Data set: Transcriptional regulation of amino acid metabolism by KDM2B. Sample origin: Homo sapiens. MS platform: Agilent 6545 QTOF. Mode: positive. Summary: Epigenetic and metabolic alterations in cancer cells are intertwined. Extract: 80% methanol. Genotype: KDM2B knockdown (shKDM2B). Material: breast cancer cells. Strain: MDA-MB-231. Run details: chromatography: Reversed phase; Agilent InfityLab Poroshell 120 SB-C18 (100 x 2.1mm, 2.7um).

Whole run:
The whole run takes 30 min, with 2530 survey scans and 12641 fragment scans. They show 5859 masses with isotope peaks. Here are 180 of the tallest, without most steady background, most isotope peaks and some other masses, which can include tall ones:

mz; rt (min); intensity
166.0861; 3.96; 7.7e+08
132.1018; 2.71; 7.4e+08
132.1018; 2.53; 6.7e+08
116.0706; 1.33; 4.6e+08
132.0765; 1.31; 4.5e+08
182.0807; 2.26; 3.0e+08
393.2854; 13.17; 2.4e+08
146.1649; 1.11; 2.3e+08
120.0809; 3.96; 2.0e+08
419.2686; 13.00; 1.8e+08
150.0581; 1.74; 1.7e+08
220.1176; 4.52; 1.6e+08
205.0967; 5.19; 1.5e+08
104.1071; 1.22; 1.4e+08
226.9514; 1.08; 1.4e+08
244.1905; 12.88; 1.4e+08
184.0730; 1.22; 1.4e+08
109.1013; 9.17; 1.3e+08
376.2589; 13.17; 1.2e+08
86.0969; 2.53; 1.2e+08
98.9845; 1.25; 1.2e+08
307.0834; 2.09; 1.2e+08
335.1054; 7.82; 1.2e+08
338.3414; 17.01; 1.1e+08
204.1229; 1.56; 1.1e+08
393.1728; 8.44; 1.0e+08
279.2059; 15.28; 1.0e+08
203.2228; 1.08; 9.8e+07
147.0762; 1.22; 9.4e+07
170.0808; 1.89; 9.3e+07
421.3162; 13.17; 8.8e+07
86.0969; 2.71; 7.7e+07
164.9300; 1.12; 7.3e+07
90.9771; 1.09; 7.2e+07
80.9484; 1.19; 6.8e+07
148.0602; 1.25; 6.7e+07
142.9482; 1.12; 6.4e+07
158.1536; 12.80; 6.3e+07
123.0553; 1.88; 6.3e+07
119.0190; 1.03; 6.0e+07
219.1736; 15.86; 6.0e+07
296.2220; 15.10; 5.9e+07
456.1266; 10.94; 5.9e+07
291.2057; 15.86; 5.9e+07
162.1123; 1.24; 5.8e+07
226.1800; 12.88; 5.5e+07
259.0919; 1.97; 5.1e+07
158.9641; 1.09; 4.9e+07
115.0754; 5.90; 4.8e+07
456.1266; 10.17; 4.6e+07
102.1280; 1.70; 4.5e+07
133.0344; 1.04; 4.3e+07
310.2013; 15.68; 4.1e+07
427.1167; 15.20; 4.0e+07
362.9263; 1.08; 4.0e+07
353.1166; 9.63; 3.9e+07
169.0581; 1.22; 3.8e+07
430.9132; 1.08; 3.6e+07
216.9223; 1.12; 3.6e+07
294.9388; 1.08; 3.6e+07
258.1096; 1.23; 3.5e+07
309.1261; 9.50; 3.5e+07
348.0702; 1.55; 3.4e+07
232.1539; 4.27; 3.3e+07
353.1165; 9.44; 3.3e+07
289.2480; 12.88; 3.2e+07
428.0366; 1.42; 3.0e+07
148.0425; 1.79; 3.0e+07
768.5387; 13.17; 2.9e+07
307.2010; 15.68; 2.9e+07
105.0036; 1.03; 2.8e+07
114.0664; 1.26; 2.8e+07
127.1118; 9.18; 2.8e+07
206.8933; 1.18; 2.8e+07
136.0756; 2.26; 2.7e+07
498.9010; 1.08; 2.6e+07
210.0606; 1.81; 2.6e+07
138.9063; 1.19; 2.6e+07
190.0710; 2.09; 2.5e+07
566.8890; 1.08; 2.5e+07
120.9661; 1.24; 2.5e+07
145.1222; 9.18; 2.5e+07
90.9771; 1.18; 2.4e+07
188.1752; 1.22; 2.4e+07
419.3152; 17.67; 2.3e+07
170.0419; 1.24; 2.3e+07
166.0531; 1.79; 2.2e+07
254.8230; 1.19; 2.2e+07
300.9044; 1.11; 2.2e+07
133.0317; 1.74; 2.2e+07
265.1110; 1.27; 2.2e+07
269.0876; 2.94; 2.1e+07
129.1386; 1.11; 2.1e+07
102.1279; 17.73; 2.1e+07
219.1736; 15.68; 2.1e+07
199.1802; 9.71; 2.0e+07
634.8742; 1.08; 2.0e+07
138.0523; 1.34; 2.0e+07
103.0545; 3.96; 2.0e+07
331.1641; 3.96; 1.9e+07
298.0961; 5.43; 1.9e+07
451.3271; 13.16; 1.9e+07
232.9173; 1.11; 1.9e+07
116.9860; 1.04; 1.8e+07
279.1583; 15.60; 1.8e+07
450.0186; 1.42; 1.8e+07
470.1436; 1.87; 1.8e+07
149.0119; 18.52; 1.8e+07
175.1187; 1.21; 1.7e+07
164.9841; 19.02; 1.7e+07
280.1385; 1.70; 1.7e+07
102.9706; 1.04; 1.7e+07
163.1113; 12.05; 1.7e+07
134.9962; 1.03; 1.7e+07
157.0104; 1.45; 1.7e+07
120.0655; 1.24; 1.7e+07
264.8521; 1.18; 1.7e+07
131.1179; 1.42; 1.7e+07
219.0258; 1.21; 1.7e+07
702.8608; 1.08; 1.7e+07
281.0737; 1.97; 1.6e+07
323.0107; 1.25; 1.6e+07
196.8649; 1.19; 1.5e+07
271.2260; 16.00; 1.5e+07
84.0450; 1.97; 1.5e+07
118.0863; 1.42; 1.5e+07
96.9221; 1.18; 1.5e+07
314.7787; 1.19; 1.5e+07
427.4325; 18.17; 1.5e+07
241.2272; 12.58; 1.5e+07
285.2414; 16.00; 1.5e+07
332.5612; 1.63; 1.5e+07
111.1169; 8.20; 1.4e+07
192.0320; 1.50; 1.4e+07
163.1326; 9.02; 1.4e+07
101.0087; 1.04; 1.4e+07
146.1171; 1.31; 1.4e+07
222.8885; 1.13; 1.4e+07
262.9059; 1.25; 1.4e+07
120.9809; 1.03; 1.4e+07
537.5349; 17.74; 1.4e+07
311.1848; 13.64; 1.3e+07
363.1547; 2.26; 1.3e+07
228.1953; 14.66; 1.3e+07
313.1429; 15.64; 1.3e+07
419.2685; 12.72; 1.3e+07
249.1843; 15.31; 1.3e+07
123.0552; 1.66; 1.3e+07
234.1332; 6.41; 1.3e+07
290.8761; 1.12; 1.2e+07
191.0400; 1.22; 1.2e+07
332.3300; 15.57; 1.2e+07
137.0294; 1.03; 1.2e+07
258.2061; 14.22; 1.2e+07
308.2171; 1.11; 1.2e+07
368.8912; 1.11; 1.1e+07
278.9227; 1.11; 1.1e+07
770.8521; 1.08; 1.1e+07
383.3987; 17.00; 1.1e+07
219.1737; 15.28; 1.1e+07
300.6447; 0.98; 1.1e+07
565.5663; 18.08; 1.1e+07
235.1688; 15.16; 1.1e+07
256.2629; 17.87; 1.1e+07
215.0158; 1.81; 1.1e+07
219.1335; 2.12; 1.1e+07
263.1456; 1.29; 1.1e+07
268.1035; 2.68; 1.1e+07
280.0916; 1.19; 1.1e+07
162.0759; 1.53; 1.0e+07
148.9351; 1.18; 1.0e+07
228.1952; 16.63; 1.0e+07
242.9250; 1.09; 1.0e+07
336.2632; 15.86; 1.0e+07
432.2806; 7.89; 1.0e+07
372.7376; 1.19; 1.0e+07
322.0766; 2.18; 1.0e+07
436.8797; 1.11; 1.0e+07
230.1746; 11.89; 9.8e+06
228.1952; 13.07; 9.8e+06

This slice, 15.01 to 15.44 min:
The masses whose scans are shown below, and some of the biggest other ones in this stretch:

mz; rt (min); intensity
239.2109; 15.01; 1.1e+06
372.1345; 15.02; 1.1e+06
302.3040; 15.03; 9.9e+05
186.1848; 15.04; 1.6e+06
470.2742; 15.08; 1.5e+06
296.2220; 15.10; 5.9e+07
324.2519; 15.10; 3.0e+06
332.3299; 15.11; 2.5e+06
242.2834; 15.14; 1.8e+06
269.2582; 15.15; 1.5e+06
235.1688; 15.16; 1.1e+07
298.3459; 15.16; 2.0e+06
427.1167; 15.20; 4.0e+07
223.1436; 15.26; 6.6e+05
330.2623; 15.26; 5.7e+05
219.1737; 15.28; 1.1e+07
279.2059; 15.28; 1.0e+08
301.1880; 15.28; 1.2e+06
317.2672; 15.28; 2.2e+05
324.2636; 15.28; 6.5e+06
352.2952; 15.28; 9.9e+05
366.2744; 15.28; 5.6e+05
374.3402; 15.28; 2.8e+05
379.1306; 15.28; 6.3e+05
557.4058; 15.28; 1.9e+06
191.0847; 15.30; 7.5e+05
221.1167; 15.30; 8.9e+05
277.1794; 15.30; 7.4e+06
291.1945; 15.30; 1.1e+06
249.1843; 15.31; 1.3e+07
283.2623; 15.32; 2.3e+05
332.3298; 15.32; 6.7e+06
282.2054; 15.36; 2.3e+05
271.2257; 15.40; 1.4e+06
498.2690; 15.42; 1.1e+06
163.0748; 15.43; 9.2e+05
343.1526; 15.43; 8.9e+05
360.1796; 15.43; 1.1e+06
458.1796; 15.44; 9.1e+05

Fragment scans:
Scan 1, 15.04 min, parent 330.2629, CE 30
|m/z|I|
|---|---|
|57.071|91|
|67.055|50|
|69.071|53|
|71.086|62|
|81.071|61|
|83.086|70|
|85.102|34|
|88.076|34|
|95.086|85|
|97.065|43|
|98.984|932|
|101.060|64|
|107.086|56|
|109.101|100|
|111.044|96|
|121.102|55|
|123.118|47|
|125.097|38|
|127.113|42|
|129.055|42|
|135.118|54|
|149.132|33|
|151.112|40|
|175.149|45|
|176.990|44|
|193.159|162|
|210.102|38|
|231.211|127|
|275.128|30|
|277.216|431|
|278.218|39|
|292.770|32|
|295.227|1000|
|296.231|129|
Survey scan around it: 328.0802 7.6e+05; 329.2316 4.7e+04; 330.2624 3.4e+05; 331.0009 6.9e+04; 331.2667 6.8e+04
Likely formula C18H32O4 ([M+NH4]+, ion C18H36NO4+). Confidence 0.92.
Assigned peaks:
295.227 = C18H31O3+ (loss of H2O + NH3)
277.216 = C18H29O2+ (loss of 2 H2O + NH3)
231.211 = C17H27+
175.149 = C13H19+
151.112 = C10H15O+
135.118 = C10H15+
129.055 = C6H9O3+
127.113 = C8H15O+
123.118 = C9H15+
121.102 = C9H13+
111.044 = C6H7O2+
109.101 = C8H13+
107.086 = C8H11+
101.060 = C5H9O2+
97.065 = C6H9O+
95.086 = C7H11+
83.086 = C6H11+
81.071 = C6H9+
71.086 = C5H11+
69.071 = C5H9+
67.055 = C5H7+
57.071 = C4H9+

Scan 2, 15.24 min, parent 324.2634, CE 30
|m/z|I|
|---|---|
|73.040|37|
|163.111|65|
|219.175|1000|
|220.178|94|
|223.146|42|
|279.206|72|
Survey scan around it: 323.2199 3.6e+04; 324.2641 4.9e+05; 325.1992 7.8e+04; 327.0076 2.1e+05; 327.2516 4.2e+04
Best ion formula, uncertain: C18H34N3O2+. Confidence 0.69.
Assigned peaks:
223.146 = C12H19N2O2+ (loss of C6H15N)
219.175 = C15H23O+ (loss of C3H11N3O)

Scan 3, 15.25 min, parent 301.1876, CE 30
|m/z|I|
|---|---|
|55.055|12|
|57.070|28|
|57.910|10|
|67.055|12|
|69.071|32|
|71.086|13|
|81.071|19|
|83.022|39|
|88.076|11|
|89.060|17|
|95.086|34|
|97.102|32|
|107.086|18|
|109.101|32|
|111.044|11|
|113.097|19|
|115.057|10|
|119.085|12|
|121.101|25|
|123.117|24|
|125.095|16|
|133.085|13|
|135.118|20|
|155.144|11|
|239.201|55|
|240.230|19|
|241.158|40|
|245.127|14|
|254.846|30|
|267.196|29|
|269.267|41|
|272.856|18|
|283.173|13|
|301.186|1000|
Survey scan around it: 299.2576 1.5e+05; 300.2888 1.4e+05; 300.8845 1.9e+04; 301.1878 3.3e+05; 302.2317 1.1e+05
Precursor loses C4H8 to 245.127. By mass alone: 135.118 C10H15+, 121.101 C9H13+, 113.097 C7H13O+, 111.044 C6H7O2+, 109.101 C8H13+, 107.086 C8H11+, 97.102 C7H13+, 95.086 C7H11+, 89.060 C4H9O2+, 88.076 C4H10NO+, 81.071 C6H9+, 71.086 C5H11+, 69.071 C5H9+, 57.070 C4H9+.

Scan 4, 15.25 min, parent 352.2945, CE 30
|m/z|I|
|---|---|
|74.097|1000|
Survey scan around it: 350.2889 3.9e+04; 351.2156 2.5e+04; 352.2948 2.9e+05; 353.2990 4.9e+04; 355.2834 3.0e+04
Ranked ion formulas (unconfirmed): C20H38N3O2+ 0.80. Top candidate: [M+H]+ of C20H37N3O2. By mass alone: 74.097 C4H12N+.

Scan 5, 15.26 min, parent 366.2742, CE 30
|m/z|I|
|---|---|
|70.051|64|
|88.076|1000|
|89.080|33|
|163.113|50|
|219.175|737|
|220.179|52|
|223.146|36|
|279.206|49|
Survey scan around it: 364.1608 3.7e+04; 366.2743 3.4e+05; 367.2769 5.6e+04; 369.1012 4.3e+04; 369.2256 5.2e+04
Ranked ion formulas (unconfirmed): C20H36N3O3+ 0.83. Top candidate: [M+H]+ of C20H35N3O3. Under C20H36N3O3+: fragment formulas: 219.175 C15H23O+, 163.113 C11H15O+, 88.076 C4H10NO+.

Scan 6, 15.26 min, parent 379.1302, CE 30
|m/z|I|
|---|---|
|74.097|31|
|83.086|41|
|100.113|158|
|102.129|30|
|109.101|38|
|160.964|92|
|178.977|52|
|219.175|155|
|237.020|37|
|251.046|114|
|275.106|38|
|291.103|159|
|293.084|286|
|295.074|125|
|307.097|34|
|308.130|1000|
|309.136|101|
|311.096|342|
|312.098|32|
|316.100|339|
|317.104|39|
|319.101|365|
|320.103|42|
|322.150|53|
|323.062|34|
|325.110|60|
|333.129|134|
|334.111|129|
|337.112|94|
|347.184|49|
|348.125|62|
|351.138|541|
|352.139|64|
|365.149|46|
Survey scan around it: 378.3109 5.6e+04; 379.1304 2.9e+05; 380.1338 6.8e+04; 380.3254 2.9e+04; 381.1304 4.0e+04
Precursor loses CO to 351.138, CH3NO to 334.111. By mass alone: 100.113 C6H14N+.

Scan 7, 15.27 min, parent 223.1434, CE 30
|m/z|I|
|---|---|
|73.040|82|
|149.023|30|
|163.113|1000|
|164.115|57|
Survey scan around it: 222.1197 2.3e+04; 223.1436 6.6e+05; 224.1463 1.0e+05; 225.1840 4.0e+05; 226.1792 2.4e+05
The ion is C12H19N2O2+. Confidence 0.98. Likely class: Benzene and substituted derivatives.
Assigned peaks:
163.113 = C11H15O+ (loss of CH4N2O)
73.040 = C2H5N2O+ (loss of C10H14O)

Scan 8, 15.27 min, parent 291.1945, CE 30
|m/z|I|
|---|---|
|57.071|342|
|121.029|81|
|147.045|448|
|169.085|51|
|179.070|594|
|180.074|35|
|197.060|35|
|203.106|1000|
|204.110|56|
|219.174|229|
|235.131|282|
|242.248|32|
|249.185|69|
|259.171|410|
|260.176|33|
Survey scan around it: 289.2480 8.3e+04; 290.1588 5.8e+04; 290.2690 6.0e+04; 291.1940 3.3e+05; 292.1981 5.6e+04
Best ion formula, uncertain: C18H27O3+. The call may need more than this one scan.

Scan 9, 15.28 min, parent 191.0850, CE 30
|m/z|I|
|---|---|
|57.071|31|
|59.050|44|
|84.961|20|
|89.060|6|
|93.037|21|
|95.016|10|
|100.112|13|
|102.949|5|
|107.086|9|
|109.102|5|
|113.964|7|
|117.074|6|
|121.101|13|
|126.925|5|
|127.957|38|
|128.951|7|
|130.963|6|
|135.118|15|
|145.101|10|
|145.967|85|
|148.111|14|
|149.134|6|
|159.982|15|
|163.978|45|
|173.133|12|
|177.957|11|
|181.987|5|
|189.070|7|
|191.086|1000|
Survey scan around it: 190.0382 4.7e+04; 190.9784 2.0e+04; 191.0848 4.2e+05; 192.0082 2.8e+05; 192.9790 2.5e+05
By mass alone: 100.112 C6H14N+, 89.060 C4H9O2+, 59.050 C3H7O+.

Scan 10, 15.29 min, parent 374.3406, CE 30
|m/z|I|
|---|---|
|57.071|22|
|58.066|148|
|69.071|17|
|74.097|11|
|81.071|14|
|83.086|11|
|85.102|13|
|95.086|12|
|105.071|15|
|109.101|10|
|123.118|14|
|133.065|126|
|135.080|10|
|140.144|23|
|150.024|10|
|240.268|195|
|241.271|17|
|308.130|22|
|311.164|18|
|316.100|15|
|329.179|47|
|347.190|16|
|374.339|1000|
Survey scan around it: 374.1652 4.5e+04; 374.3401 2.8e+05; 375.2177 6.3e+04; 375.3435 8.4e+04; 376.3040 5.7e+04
By mass alone: 140.144 C9H18N+, 109.101 C8H13+, 105.071 C8H9+, 95.086 C7H11+, 85.102 C6H13+, 83.086 C6H11+, 81.071 C6H9+, 74.097 C4H12N+, 69.071 C5H9+.

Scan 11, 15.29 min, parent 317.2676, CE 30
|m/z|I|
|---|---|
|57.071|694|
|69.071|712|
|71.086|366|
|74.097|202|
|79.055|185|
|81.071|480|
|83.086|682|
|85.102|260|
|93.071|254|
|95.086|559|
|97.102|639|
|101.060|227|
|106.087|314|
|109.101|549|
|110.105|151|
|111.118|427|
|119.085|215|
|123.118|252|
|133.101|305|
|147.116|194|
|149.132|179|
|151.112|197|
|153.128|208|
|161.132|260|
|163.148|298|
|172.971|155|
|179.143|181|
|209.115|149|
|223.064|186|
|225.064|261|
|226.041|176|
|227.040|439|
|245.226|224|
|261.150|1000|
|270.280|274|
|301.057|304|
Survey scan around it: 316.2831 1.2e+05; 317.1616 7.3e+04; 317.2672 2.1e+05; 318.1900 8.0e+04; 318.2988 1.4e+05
The ion is C18H37O4+. Confidence 1.00. Likely class: Fatty Acyls.
Assigned peaks:
163.148 = C12H19+
153.128 = C10H17O+
151.112 = C10H15O+
133.101 = C10H13+
123.118 = C9H15+
119.085 = C9H11+
111.118 = C8H15+
109.101 = C8H13+
101.060 = C5H9O2+
97.102 = C7H13+
95.086 = C7H11+
93.071 = C7H9+
85.102 = C6H13+
83.086 = C6H11+
81.071 = C6H9+
79.055 = C6H7+
71.086 = C5H11+
69.071 = C5H9+
57.071 = C4H9+

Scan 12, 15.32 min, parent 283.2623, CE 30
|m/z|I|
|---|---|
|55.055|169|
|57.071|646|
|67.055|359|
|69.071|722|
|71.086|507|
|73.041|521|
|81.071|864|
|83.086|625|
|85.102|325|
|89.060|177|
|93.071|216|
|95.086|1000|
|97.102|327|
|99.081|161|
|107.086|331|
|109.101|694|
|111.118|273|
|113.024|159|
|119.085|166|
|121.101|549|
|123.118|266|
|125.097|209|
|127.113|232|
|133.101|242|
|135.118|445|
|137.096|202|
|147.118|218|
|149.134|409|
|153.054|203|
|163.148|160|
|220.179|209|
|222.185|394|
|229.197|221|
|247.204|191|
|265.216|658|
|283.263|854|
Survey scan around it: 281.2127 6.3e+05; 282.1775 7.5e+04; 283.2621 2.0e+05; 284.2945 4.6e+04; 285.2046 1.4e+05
Likely formula C18H34O2 ([M+H]+, ion C18H35O2+). Confidence 0.76.
Assigned peaks:
283.263 = C18H35O2+ precursor
149.134 = C11H17+
147.118 = C11H15+
137.096 = C9H13O+
135.118 = C10H15+
133.101 = C10H13+
127.113 = C8H15O+ (loss of C10H20O)
125.097 = C8H13O+ (loss of C10H22O)
123.118 = C9H15+ (loss of C9H20O2)
121.101 = C9H13+
119.085 = C9H11+
111.118 = C8H15+ (loss of C10H20O2)
109.101 = C8H13+ (loss of C10H22O2)
107.086 = C8H11+
99.081 = C6H11O+ (loss of C12H24O)
97.102 = C7H13+ (loss of C11H22O2)
95.086 = C7H11+ (loss of C11H24O2)
93.071 = C7H9+
85.102 = C6H13+ (loss of C12H22O2)
83.086 = C6H11+
81.071 = C6H9+
71.086 = C5H11+
69.071 = C5H9+
67.055 = C5H7+
57.071 = C4H9+
55.055 = C4H7+

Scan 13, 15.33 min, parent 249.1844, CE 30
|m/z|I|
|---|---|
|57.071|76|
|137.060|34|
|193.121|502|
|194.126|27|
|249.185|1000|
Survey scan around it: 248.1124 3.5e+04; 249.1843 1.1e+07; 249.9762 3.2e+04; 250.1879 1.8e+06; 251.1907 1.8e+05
The ion is C16H25O2+. This scan alone may not settle the call.

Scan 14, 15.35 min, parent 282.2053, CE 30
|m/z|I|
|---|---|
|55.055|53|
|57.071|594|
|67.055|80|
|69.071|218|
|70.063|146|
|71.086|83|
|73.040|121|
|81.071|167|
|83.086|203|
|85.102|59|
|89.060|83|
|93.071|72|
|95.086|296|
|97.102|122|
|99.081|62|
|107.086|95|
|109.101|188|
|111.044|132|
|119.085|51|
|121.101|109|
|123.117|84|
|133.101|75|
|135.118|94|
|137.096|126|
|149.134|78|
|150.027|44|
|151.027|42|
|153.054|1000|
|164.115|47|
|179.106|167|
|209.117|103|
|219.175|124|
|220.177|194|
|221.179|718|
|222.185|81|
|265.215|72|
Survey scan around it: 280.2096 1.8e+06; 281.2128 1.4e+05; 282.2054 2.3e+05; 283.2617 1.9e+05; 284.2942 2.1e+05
Likely formula C16H24O3 ([M+NH4]+, ion C16H28NO3+). Confidence 0.96.
Assigned peaks:
219.175 = C15H23O+ (loss of CH5NO2)
209.117 = C12H17O3+ (loss of C4H11N)
153.054 = C8H9O3+ (loss of C8H19N)
149.134 = C11H17+ (loss of C5H11NO3)
137.096 = C9H13O+ (loss of C7H15NO2)
135.118 = C10H15+ (loss of C6H13NO3)
133.101 = C10H13+ (loss of C6H15NO3)
123.117 = C9H15+ (loss of C7H13NO3)
121.101 = C9H13+ (loss of C7H15NO3)
119.085 = C9H11+ (loss of C7H17NO3)
111.044 = C6H7O2+ (loss of C10H21NO)
109.101 = C8H13+ (loss of C8H15NO3)
107.086 = C8H11+ (loss of C8H17NO3)
99.081 = C6H11O+ (loss of C10H17NO2)
97.102 = C7H13+ (loss of C9H15NO3)
95.086 = C7H11+ (loss of C9H17NO3)
93.071 = C7H9+ (loss of C9H19NO3)
85.102 = C6H13+ (loss of C10H15NO3)
83.086 = C6H11+ (loss of C10H17NO3)
81.071 = C6H9+
71.086 = C5H11+
69.071 = C5H9+
67.055 = C5H7+
57.071 = C4H9+
55.055 = C4H7+

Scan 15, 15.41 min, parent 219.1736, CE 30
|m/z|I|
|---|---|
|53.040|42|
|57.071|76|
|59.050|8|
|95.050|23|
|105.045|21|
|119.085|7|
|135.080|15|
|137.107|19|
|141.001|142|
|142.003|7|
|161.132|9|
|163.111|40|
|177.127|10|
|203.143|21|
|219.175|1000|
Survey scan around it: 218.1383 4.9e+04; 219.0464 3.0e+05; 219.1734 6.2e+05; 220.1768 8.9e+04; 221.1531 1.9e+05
Best ion formula, uncertain: C15H23O+. May be an in-source fragment.

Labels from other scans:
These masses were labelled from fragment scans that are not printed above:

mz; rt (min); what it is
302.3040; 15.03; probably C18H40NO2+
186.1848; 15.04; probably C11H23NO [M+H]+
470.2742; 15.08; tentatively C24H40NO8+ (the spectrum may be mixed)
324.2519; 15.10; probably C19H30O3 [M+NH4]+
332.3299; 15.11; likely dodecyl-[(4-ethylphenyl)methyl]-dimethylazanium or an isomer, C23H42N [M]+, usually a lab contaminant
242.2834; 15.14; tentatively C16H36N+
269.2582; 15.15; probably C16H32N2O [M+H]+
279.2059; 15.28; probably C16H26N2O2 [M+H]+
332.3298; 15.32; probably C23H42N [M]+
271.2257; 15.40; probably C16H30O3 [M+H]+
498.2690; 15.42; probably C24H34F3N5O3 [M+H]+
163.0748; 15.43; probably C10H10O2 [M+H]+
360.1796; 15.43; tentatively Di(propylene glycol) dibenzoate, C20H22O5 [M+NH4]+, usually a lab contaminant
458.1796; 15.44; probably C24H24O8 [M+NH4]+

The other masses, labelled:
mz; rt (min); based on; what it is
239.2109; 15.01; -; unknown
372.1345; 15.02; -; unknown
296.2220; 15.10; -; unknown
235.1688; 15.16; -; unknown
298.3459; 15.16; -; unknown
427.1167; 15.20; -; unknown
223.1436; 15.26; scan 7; C12H19N2O2+
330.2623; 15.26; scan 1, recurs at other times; probably C18H32O4 [M+NH4]+ (perhaps background, or a peak's tail)
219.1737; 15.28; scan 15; tentatively C15H23O+
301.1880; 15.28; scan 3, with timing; probably [M+Na]+ of the molecule that gives 279.2059 (C16H26N2O2)
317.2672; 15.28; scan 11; C18H37O4+
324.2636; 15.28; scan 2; tentatively C18H34N3O2+
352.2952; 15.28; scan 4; unknown
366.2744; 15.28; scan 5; unknown
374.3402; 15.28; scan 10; unknown
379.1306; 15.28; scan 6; unknown
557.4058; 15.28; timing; probably [2M+H]+ of the molecule that gives 279.2059 (C16H26N2O2)
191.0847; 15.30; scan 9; unknown
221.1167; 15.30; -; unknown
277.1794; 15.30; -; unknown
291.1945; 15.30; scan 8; tentatively C18H27O3+
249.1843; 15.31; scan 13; probably C16H25O2+
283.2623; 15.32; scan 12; probably C18H34O2 [M+H]+
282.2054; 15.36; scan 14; probably C16H24O3 [M+NH4]+
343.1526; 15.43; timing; probably [M+H]+ of the molecule that gives 360.1796 (tentatively Di(propylene glycol) dibenzoate), usually a lab contaminant

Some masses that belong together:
- At 15.28 min, 3 masses probably come from one molecule, C16H26N2O2: 279.2059 [M+H]+, 301.1880 [M+Na]+ and 557.4058 [2M+H]+.
- At 15.43 min, 2 masses probably come from one molecule, tentatively Di(propylene glycol) dibenzoate (C20H22O5), usually a lab contaminant: 360.1796 [M+NH4]+ and 343.1526 [M+H]+.